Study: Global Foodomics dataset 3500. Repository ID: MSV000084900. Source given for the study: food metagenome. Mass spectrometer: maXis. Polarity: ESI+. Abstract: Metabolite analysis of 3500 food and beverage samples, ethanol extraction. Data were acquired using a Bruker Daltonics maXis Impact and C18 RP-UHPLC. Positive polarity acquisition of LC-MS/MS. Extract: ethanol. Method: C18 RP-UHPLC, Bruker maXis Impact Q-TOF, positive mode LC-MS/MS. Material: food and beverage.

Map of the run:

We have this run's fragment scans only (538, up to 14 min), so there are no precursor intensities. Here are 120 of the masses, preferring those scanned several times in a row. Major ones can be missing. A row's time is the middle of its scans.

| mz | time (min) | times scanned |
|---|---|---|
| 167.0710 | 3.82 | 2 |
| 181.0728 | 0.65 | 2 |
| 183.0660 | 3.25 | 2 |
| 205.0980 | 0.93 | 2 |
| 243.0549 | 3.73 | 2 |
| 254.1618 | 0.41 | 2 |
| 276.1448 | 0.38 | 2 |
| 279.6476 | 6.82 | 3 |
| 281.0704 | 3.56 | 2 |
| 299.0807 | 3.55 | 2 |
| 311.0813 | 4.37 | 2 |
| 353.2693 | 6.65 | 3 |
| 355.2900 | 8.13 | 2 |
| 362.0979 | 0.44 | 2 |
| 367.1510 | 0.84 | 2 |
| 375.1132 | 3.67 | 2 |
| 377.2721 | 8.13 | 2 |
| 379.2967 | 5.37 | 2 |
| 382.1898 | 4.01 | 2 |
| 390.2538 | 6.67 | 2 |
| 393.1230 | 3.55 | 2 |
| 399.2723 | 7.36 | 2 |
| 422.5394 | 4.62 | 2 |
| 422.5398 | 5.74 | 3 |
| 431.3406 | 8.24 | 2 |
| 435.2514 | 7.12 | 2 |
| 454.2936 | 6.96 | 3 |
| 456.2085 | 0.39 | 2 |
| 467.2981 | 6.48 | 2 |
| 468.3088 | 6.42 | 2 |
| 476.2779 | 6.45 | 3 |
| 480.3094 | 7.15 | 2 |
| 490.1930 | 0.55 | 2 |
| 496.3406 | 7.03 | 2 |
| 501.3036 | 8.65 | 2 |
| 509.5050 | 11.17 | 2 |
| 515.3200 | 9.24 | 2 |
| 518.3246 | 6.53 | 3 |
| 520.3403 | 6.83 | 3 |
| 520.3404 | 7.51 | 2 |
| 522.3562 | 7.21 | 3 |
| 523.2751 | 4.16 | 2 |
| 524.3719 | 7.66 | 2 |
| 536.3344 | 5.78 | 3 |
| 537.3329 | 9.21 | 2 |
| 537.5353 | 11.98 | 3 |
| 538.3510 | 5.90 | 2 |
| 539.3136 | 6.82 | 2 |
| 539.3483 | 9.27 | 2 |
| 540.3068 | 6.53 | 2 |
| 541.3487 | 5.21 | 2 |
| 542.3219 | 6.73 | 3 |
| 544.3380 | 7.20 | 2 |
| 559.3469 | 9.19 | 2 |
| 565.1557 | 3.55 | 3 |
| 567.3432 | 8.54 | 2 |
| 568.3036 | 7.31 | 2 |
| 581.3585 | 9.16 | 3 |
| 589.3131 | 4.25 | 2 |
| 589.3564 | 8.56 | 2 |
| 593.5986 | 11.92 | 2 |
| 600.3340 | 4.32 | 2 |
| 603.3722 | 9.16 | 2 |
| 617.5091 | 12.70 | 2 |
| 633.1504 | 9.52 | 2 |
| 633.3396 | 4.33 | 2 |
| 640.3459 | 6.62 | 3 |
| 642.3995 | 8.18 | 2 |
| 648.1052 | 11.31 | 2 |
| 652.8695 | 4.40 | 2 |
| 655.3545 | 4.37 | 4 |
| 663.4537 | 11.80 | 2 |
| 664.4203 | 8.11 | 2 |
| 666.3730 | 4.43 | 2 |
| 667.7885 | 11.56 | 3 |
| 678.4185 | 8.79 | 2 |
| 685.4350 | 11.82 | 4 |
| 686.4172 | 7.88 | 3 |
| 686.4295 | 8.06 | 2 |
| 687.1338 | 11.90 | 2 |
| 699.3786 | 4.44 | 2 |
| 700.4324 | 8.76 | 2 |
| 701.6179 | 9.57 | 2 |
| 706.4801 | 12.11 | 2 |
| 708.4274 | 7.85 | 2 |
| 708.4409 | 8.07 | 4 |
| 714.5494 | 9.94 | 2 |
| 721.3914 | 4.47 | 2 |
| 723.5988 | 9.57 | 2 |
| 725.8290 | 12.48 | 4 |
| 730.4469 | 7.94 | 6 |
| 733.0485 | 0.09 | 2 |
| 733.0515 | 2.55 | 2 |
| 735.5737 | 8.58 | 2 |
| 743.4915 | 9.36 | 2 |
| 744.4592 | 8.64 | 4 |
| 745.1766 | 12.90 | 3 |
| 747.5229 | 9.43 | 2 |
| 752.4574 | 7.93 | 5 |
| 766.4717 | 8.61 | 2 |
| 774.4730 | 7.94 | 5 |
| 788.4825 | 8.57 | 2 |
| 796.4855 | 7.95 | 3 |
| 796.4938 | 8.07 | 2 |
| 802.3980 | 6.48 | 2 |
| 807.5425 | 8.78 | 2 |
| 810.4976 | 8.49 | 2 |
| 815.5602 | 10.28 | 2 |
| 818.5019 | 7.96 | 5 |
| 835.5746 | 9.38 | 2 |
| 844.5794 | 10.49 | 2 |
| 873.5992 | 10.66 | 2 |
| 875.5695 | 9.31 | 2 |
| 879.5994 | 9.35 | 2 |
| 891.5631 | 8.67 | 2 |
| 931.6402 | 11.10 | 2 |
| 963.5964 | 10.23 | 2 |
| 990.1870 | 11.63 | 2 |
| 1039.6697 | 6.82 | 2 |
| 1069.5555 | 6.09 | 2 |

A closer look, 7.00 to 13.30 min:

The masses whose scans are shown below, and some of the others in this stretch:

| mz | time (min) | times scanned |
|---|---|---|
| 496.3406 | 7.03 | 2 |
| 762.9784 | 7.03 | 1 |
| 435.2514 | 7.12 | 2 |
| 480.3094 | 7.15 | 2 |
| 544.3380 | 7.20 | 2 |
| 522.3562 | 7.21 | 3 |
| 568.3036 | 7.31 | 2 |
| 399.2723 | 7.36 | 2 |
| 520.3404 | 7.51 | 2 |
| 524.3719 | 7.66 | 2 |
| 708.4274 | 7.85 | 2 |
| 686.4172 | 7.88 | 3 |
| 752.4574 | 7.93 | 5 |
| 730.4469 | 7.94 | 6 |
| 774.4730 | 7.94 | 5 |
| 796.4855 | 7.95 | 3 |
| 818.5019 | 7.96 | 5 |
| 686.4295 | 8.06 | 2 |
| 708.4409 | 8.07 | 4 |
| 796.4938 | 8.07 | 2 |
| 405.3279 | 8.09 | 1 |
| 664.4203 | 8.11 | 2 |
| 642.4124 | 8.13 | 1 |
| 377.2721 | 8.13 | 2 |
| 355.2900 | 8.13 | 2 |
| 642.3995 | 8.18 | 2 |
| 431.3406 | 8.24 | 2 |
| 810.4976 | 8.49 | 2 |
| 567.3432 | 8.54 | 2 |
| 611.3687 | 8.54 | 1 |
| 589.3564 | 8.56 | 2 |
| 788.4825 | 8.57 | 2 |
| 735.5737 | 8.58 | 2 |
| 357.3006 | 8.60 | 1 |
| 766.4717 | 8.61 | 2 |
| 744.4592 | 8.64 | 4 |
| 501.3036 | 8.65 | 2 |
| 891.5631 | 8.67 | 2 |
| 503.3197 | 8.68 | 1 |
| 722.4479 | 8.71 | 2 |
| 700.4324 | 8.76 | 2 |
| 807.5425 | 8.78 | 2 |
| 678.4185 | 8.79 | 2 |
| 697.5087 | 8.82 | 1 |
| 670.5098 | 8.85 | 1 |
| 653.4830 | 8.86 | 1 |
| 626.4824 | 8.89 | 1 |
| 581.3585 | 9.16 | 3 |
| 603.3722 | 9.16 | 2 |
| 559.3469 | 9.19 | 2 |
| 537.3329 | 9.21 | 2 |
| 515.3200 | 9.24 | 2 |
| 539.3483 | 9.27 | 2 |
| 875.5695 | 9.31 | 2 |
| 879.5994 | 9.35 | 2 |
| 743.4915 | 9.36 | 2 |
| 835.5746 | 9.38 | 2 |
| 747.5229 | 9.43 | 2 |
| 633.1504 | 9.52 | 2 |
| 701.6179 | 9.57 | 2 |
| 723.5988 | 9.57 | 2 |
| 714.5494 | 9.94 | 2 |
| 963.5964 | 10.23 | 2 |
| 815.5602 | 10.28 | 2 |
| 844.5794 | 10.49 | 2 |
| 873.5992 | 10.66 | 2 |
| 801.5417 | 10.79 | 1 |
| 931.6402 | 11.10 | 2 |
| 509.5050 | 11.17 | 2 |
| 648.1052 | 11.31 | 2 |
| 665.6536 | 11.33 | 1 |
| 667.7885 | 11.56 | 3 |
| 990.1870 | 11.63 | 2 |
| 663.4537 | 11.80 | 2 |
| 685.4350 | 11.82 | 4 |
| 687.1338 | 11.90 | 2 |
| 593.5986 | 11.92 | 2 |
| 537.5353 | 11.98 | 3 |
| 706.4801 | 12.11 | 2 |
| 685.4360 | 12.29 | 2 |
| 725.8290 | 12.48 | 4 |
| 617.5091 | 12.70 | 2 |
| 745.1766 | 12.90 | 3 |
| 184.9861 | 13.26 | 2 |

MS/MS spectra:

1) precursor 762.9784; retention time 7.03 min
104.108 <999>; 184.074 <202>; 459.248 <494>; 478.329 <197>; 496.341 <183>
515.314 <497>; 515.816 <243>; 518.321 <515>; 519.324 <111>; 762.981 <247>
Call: Small ions: 104.108 C5H14NO+. Possible markers: 104.108 (choline).

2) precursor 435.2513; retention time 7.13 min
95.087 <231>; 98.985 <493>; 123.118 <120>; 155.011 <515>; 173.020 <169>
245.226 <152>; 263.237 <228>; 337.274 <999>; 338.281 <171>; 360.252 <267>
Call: Tentatively the lipid LPA 18:2 (C21H39O7P, [M+H]+).
Annotated peaks: 98.985 H4O4P+; 123.118 C9H15+; 155.011 C3H8O5P+; 263.237 C18H31O+; 337.274 C21H37O3+ (H3PO4 lost)

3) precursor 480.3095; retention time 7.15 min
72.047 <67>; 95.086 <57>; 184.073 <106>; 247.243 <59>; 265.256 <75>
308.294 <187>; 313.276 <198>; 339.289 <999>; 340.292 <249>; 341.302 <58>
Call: The ion is C23H47NO7P+. A better scan would help confirm this.

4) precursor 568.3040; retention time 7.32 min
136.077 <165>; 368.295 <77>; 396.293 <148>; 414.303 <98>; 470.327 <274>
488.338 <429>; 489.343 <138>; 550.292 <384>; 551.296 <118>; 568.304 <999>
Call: Mass differences fit HPO3 to 488.338, H3PO4 to 470.327. Small ions: 136.077 C8H10NO+. Possible markers: 136.077 (tyrosine immonium).

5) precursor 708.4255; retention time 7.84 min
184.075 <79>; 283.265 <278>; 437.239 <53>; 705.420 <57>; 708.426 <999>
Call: Ion formula probably C38H63NO9P+.
Annotated peaks: 184.075 C5H15NO4P+; 283.265 C18H35O2+; 708.426 C38H63NO9P+ (precursor)

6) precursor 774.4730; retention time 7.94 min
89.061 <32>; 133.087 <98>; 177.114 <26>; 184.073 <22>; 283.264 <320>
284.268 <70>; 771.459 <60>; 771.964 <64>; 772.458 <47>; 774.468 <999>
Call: Small ions: 133.087 C6H13O3+, 89.061 C4H9O2+. Possible markers: 133.087 (polyethylene glycol unit).

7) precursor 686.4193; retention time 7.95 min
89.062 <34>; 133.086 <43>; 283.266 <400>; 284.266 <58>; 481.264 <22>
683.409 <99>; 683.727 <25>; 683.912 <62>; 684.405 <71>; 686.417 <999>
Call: Ranked ion formulas (unconfirmed): C39H61NO7P+, score 0.14.

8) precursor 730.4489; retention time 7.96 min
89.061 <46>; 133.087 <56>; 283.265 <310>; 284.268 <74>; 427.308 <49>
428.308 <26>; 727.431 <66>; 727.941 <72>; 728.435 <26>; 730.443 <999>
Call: Small ions: 133.087 C6H13O3+, 89.061 C4H9O2+. Possible markers: 133.087 (polyethylene glycol unit).

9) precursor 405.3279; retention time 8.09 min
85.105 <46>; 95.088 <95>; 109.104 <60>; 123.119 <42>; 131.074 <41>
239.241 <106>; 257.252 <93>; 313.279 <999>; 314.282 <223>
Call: Ranked ion formulas (unconfirmed): C28H41N2+, score 0.22.

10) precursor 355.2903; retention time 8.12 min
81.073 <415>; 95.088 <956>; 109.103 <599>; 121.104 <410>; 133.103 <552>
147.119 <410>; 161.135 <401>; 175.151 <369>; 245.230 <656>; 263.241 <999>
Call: Not annotated.

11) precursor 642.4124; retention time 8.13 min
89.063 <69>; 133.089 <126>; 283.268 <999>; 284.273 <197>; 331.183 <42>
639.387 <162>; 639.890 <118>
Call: Ion formula probably C32H62NNaO8P+. This ion alone may not settle the call.

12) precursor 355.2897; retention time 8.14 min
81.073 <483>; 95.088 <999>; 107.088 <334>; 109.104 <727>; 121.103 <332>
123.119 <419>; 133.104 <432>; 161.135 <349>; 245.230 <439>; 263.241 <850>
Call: No annotation.

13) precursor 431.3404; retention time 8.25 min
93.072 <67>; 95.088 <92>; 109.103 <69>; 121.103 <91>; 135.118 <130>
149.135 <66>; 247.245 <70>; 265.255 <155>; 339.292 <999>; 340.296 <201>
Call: Small ions: 135.118 C10H15+, 121.103 C9H13+.

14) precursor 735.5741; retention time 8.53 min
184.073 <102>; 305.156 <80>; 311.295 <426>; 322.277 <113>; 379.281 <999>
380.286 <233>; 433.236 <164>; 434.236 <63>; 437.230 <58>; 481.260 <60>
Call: Ion formula probably C42H80NaO8+. A better scan would help confirm this.

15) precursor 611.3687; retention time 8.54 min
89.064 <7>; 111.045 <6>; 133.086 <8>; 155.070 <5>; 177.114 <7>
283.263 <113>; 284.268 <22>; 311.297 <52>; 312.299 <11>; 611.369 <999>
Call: Small ions: 133.086 C6H13O3+, 111.045 C6H7O2+.

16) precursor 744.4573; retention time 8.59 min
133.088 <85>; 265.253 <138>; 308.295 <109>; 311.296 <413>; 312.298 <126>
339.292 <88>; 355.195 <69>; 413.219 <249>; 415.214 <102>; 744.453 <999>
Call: Unassigned.

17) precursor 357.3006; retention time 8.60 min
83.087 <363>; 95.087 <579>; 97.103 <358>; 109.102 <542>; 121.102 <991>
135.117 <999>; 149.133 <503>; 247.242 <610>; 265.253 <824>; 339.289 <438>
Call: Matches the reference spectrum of MG 18:1: C21H40O4, ion [M+H]+. Belongs to monoacylglycerol.
Annotated peaks: 95.087 C7H11+; 109.102 C8H13+; 121.102 C9H13+; 135.117 C10H15+; 149.133 C11H17+; 247.242 C18H31+; 265.253 C18H33O+ (C3H8O3 lost)

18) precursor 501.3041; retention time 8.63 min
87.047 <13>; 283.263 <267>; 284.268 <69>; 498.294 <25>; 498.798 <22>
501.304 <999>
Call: Ion formula probably C22H41N6O7+. The call may need more than this one scan.

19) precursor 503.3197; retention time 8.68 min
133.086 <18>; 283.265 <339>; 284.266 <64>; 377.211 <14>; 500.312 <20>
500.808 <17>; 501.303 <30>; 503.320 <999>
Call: Unassigned.

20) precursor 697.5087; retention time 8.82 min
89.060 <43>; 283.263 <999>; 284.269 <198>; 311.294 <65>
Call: Tentatively CCCCCCCCCCCCCCCC(=O)OCCOCCOCCOCCOCCOCCOCCOCCOCCOCCO or a related isomer (C36H72O12, [M+H]+). Likely class: Fatty Acyls.
Annotated peaks: 89.060 C4H9O2+; 283.263 C18H35O2+

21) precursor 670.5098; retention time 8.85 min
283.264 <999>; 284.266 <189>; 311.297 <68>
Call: Likely CCCCCCCCCCCCCCCC(=O)OCCOCCOCCOCCOCCOCCOCCOCCOCCO or a close isomer (C34H68O11, [M+NH4]+). Likely class: Fatty Acyls.
Annotated peaks: 283.264 C18H35O2+; 311.297 C20H39O2+

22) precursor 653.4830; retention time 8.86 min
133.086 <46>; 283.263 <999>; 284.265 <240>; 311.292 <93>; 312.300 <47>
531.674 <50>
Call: Comes out with scan 21, and together they fit one molecule, C34H68O11, as [M+NH4]+ there and [M+H]+ here. So this ion is probably C34H69O11+.

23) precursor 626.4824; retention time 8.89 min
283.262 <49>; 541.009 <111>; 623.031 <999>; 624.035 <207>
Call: The ion is C32H68NO10+. Some main peaks are unassigned, so the spectrum may be mixed.

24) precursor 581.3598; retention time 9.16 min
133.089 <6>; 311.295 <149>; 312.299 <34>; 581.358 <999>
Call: Ranked ion formulas (unconfirmed): C34H49N2O6+, score 0.25.

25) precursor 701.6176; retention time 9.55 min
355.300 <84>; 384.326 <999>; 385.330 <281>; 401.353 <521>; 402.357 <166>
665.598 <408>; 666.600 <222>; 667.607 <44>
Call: Ion formula probably C44H81N2O4+. Likely class: Fatty Acyls.
Candidates for C44H80N2O4 [M+H]+, with the chance of each: CCCCCCC(O)CCCCCCCCCCC(=O)NCc1cccc(CNC(=O)CCCCCCCCCCC(O)CCCCCC)c1 (28%); CCCCCCC(O)CCCCCCCCCCC(=O)NCc1ccc(CNC(=O)CCCCCCCCCCC(O)CCCCCC)cc1 (17%); CCCCCCCC(O)CCCCCCCCCC(=O)NCc1cccc(CNC(=O)CCCCCCCCCC(O)CCCCCCC)c1 (3%); other (52%)
Annotated peaks: 355.300 C25H39O+; 401.353 C26H45N2O+

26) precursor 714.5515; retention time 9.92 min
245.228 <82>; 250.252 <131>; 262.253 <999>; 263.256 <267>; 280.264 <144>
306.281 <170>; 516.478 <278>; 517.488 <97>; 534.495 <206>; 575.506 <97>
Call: The ion is C40H76NO9+. This ion alone may not settle the call.

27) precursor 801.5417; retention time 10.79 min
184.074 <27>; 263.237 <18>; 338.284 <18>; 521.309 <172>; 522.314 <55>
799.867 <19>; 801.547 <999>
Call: Ion formula probably C45H79NaO8P+. This ion alone may not settle the call.

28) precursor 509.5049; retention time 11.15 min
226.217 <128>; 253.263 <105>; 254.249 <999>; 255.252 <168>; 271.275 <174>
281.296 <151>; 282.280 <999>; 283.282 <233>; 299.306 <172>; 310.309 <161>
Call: Tentatively N-[2-(tetradecanoylamino)ethyl]hexadecanamide, CCCCCCCCCCCCCCCC(=O)NCCNC(=O)CCCCCCCCCCCCC or a related isomer (C32H64N2O2, [M+H]+). Likely class: Fatty Acyls.
Annotated peaks: 254.249 C16H32NO+; 271.275 C16H35N2O+; 281.296 C18H37N2+; 282.280 C18H36NO+

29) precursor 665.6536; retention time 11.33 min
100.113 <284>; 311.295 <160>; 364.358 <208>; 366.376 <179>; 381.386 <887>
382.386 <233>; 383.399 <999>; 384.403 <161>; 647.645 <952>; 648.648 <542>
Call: Mass differences fit H2O to 647.645. Small ions: 100.113 C6H14N+.

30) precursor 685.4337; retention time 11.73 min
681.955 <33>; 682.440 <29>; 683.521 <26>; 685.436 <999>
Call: Ion formula probably C42H63NaO4P+. This ion alone may not settle the call.

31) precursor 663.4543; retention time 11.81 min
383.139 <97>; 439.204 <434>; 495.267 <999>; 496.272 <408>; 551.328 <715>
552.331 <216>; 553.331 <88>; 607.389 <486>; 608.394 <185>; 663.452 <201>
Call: C42H63O4P, seen as [M+H]+. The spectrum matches Tris(2,4-di-tert-butylphenyl)phosphate, CC(C)(C)c1ccc(OP(=O)(Oc2ccc(C(C)(C)C)cc2C(C)(C)C)Oc2ccc(C(C)(C)C)cc2C(C)(C)C)c(C(C)(C)C)c1 (MSI level 2). (Organic acids and derivatives > Organic phosphoric acids and derivatives).
Annotated peaks: 439.204 C26H32O4P+; 495.267 C30H40O4P+; 663.452 C42H64O4P+ (precursor)

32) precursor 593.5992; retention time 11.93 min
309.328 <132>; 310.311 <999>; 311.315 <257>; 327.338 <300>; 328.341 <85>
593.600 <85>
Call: Likely CCCCCCCCCCCCCCCCCC(=O)NCCNC(=O)CCCCCCCCCCCCCCCCC or a close isomer (C38H76N2O2, [M+H]+). Likely class: Fatty Acyls.
Annotated peaks: 309.328 C20H41N2+; 310.311 C20H40NO+; 327.338 C20H43N2O+; 593.600 C38H77N2O2+ (precursor)

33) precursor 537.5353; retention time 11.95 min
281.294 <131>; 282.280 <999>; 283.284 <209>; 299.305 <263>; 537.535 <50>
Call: Tentatively N-[2-(hexadecanoylamino)ethyl]hexadecanamide, CCCCCCCCCCCCCCCC(=O)NCCNC(=O)CCCCCCCCCCCCCCC or a related isomer (C34H68N2O2, [M+H]+). Likely class: Fatty Acyls. A better scan would help confirm this.
Annotated peaks: 282.280 C18H36NO+; 537.535 C34H69N2O2+ (precursor)

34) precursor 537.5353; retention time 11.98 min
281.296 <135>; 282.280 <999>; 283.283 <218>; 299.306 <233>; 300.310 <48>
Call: Tentatively N-[2-(hexadecanoylamino)ethyl]hexadecanamide, CCCCCCCCCCCCCCCC(=O)NCCNC(=O)CCCCCCCCCCCCCCC or a related isomer (C34H68N2O2, [M+H]+). Likely class: Fatty Acyls.
Annotated peaks: 281.296 C18H37N2+; 282.280 C18H36NO+; 299.306 C18H39N2O+

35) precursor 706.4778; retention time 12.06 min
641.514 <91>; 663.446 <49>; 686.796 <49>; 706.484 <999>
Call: Ion formula probably C40H69NO7P+. A better scan would help confirm this.

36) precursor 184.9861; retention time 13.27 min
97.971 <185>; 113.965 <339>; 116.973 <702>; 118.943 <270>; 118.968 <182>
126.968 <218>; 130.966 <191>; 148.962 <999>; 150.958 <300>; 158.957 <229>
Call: Reads as inorganic or metal-containing ion.

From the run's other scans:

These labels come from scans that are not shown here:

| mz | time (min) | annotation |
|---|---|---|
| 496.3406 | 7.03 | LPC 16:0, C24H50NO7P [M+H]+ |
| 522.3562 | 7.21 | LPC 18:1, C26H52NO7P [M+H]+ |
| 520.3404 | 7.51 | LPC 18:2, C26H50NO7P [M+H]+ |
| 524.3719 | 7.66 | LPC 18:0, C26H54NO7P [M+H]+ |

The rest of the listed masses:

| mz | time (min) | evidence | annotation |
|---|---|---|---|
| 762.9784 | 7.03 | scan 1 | unlabelled |
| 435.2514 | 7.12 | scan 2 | tentatively LPA 18:2, C21H39O7P [M+H]+ |
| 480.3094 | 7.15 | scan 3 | probably C23H47NO7P+ |
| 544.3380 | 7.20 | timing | probably [M+Na]+ of the molecule that gives 522.3562 (LPC 18:1) |
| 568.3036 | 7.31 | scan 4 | unlabelled |
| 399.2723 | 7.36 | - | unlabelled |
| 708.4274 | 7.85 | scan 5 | tentatively C38H63NO9P+ |
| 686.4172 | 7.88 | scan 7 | unlabelled |
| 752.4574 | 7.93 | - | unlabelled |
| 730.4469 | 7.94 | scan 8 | unlabelled |
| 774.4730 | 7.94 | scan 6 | unlabelled |
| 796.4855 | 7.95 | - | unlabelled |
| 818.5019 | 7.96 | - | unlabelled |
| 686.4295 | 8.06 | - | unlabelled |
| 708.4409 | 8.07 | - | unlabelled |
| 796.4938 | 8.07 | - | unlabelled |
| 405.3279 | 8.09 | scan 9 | unlabelled |
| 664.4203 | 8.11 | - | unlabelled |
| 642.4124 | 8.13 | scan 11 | tentatively C32H62NNaO8P+ |
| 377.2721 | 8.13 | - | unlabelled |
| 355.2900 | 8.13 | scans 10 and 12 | unlabelled |
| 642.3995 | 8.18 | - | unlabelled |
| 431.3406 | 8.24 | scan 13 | unlabelled |
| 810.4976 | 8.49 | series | likely a PEG-type polymer or detergent, in a series with steps of C2H4O |
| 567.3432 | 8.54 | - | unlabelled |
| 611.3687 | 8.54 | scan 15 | unlabelled |
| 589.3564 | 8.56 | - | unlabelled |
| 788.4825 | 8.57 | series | likely a PEG-type polymer or detergent, in a series with steps of C2H4O |
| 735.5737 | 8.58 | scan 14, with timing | probably [2M+Na]+ of the molecule that gives 357.3006 (putatively MG 18:1) |
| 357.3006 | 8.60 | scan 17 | putatively MG 18:1, C21H40O4 [M+H]+ |
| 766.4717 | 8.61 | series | likely a PEG-type polymer or detergent, in a series with steps of C2H4O |
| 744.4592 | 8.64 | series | likely a PEG-type polymer or detergent, in a series with steps of C2H4O |
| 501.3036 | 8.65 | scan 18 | tentatively C22H41N6O7+ |
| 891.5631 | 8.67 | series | likely a PEG-type polymer or detergent, in a series with steps of C2H4O |
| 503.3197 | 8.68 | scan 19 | unlabelled |
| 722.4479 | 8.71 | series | likely a PEG-type polymer or detergent, in a series with steps of C2H4O |
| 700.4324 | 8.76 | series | likely a PEG-type polymer or detergent, in a series with steps of C2H4O |
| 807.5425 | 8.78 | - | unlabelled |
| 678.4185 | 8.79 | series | likely a PEG-type polymer or detergent, in a series with steps of C2H4O |
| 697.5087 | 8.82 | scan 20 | tentatively CCCCCCCCCCCCCCCC(=O)OCCOCCOCCOCCOCCOCCOCCOCCOCCOCCO or an isomer, C36H72O12 [M+H]+, usually a lab contaminant |
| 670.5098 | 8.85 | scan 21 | likely CCCCCCCCCCCCCCCC(=O)OCCOCCOCCOCCOCCOCCOCCOCCOCCO or an isomer, C34H68O11 [M+NH4]+, usually a lab contaminant |
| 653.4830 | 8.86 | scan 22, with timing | probably [M+H]+ of the molecule that gives 670.5098 (C34H68O11), usually a lab contaminant |
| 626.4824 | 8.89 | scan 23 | probably C32H68NO10+ (the spectrum may be mixed) |
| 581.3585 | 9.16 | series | likely a PEG-type polymer or detergent, in a series with steps of C2H4O |
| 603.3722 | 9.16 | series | likely a PEG-type polymer or detergent, in a series with steps of C2H4O |
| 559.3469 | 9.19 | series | likely a PEG-type polymer or detergent, in a series with steps of C2H4O |
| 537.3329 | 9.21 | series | likely a PEG-type polymer or detergent, in a series with steps of C2H4O |
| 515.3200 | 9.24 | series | likely a PEG-type polymer or detergent, in a series with steps of C2H4O |
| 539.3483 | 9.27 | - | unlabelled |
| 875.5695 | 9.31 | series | likely a PEG-type polymer or detergent, in a series with steps of C2H4O |
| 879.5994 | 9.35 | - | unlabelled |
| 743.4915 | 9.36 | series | likely a PEG-type polymer or detergent, in a series with steps of C2H4O |
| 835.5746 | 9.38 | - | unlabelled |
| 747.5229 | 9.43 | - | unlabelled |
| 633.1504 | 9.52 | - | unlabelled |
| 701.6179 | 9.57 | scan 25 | tentatively C44H81N2O4+ |
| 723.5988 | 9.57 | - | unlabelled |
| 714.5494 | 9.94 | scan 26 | probably C40H76NO9+ |
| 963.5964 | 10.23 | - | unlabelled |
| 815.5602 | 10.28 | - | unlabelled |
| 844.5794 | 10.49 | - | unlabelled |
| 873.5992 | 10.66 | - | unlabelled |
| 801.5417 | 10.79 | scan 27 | tentatively C45H79NaO8P+ |
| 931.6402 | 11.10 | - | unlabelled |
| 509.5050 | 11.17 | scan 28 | tentatively N-[2-(tetradecanoylamino)ethyl]hexadecanamide or an isomer, C32H64N2O2 [M+H]+, usually a lab contaminant |
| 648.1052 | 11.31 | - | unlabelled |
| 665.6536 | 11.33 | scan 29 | unlabelled |
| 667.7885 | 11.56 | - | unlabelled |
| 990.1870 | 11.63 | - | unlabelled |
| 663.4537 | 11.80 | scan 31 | putatively Tris(2,4-di-tert-butylphenyl)phosphate, C42H63O4P [M+H]+, usually a lab contaminant |
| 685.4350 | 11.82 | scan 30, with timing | probably [M+Na]+ of the molecule that gives 663.4537 (putatively Tris(2,4-di-tert-butylphenyl)phosphate), usually a lab contaminant |
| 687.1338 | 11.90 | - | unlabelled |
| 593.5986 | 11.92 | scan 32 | likely CCCCCCCCCCCCCCCCCC(=O)NCCNC(=O)CCCCCCCCCCCCCCCCC or an isomer, C38H76N2O2 [M+H]+, usually a lab contaminant |
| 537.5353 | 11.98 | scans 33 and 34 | tentatively N-[2-(hexadecanoylamino)ethyl]hexadecanamide or an isomer, C34H68N2O2 [M+H]+, usually a lab contaminant |
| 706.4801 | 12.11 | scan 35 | tentatively C40H69NO7P+ |
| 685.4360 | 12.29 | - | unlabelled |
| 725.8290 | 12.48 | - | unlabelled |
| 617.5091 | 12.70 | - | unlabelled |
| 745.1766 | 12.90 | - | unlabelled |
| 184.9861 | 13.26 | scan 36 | probably an inorganic or metal-containing ion |

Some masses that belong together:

- At 7.21 min, 2 masses probably come from one molecule, LPC 18:1 (C26H52NO7P): 522.3562 [M+H]+ and 544.3380 [M+Na]+.
- At 8.60 min, 2 masses probably come from one molecule, putatively MG 18:1 (C21H40O4): 357.3006 [M+H]+ and 735.5737 [2M+Na]+.
- At 8.85 min, 2 masses probably come from one molecule, likely CCCCCCCCCCCCCCCC(=O)OCCOCCOCCOCCOCCOCCOCCOCCOCCO or an isomer (C34H68O11), usually a lab contaminant: 670.5098 [M+NH4]+ and 653.4830 [M+H]+.
- At 11.80 min, 2 masses probably come from one molecule, putatively Tris(2,4-di-tert-butylphenyl)phosphate (C42H63O4P), usually a lab contaminant: 663.4537 [M+H]+ and 685.4350 [M+Na]+.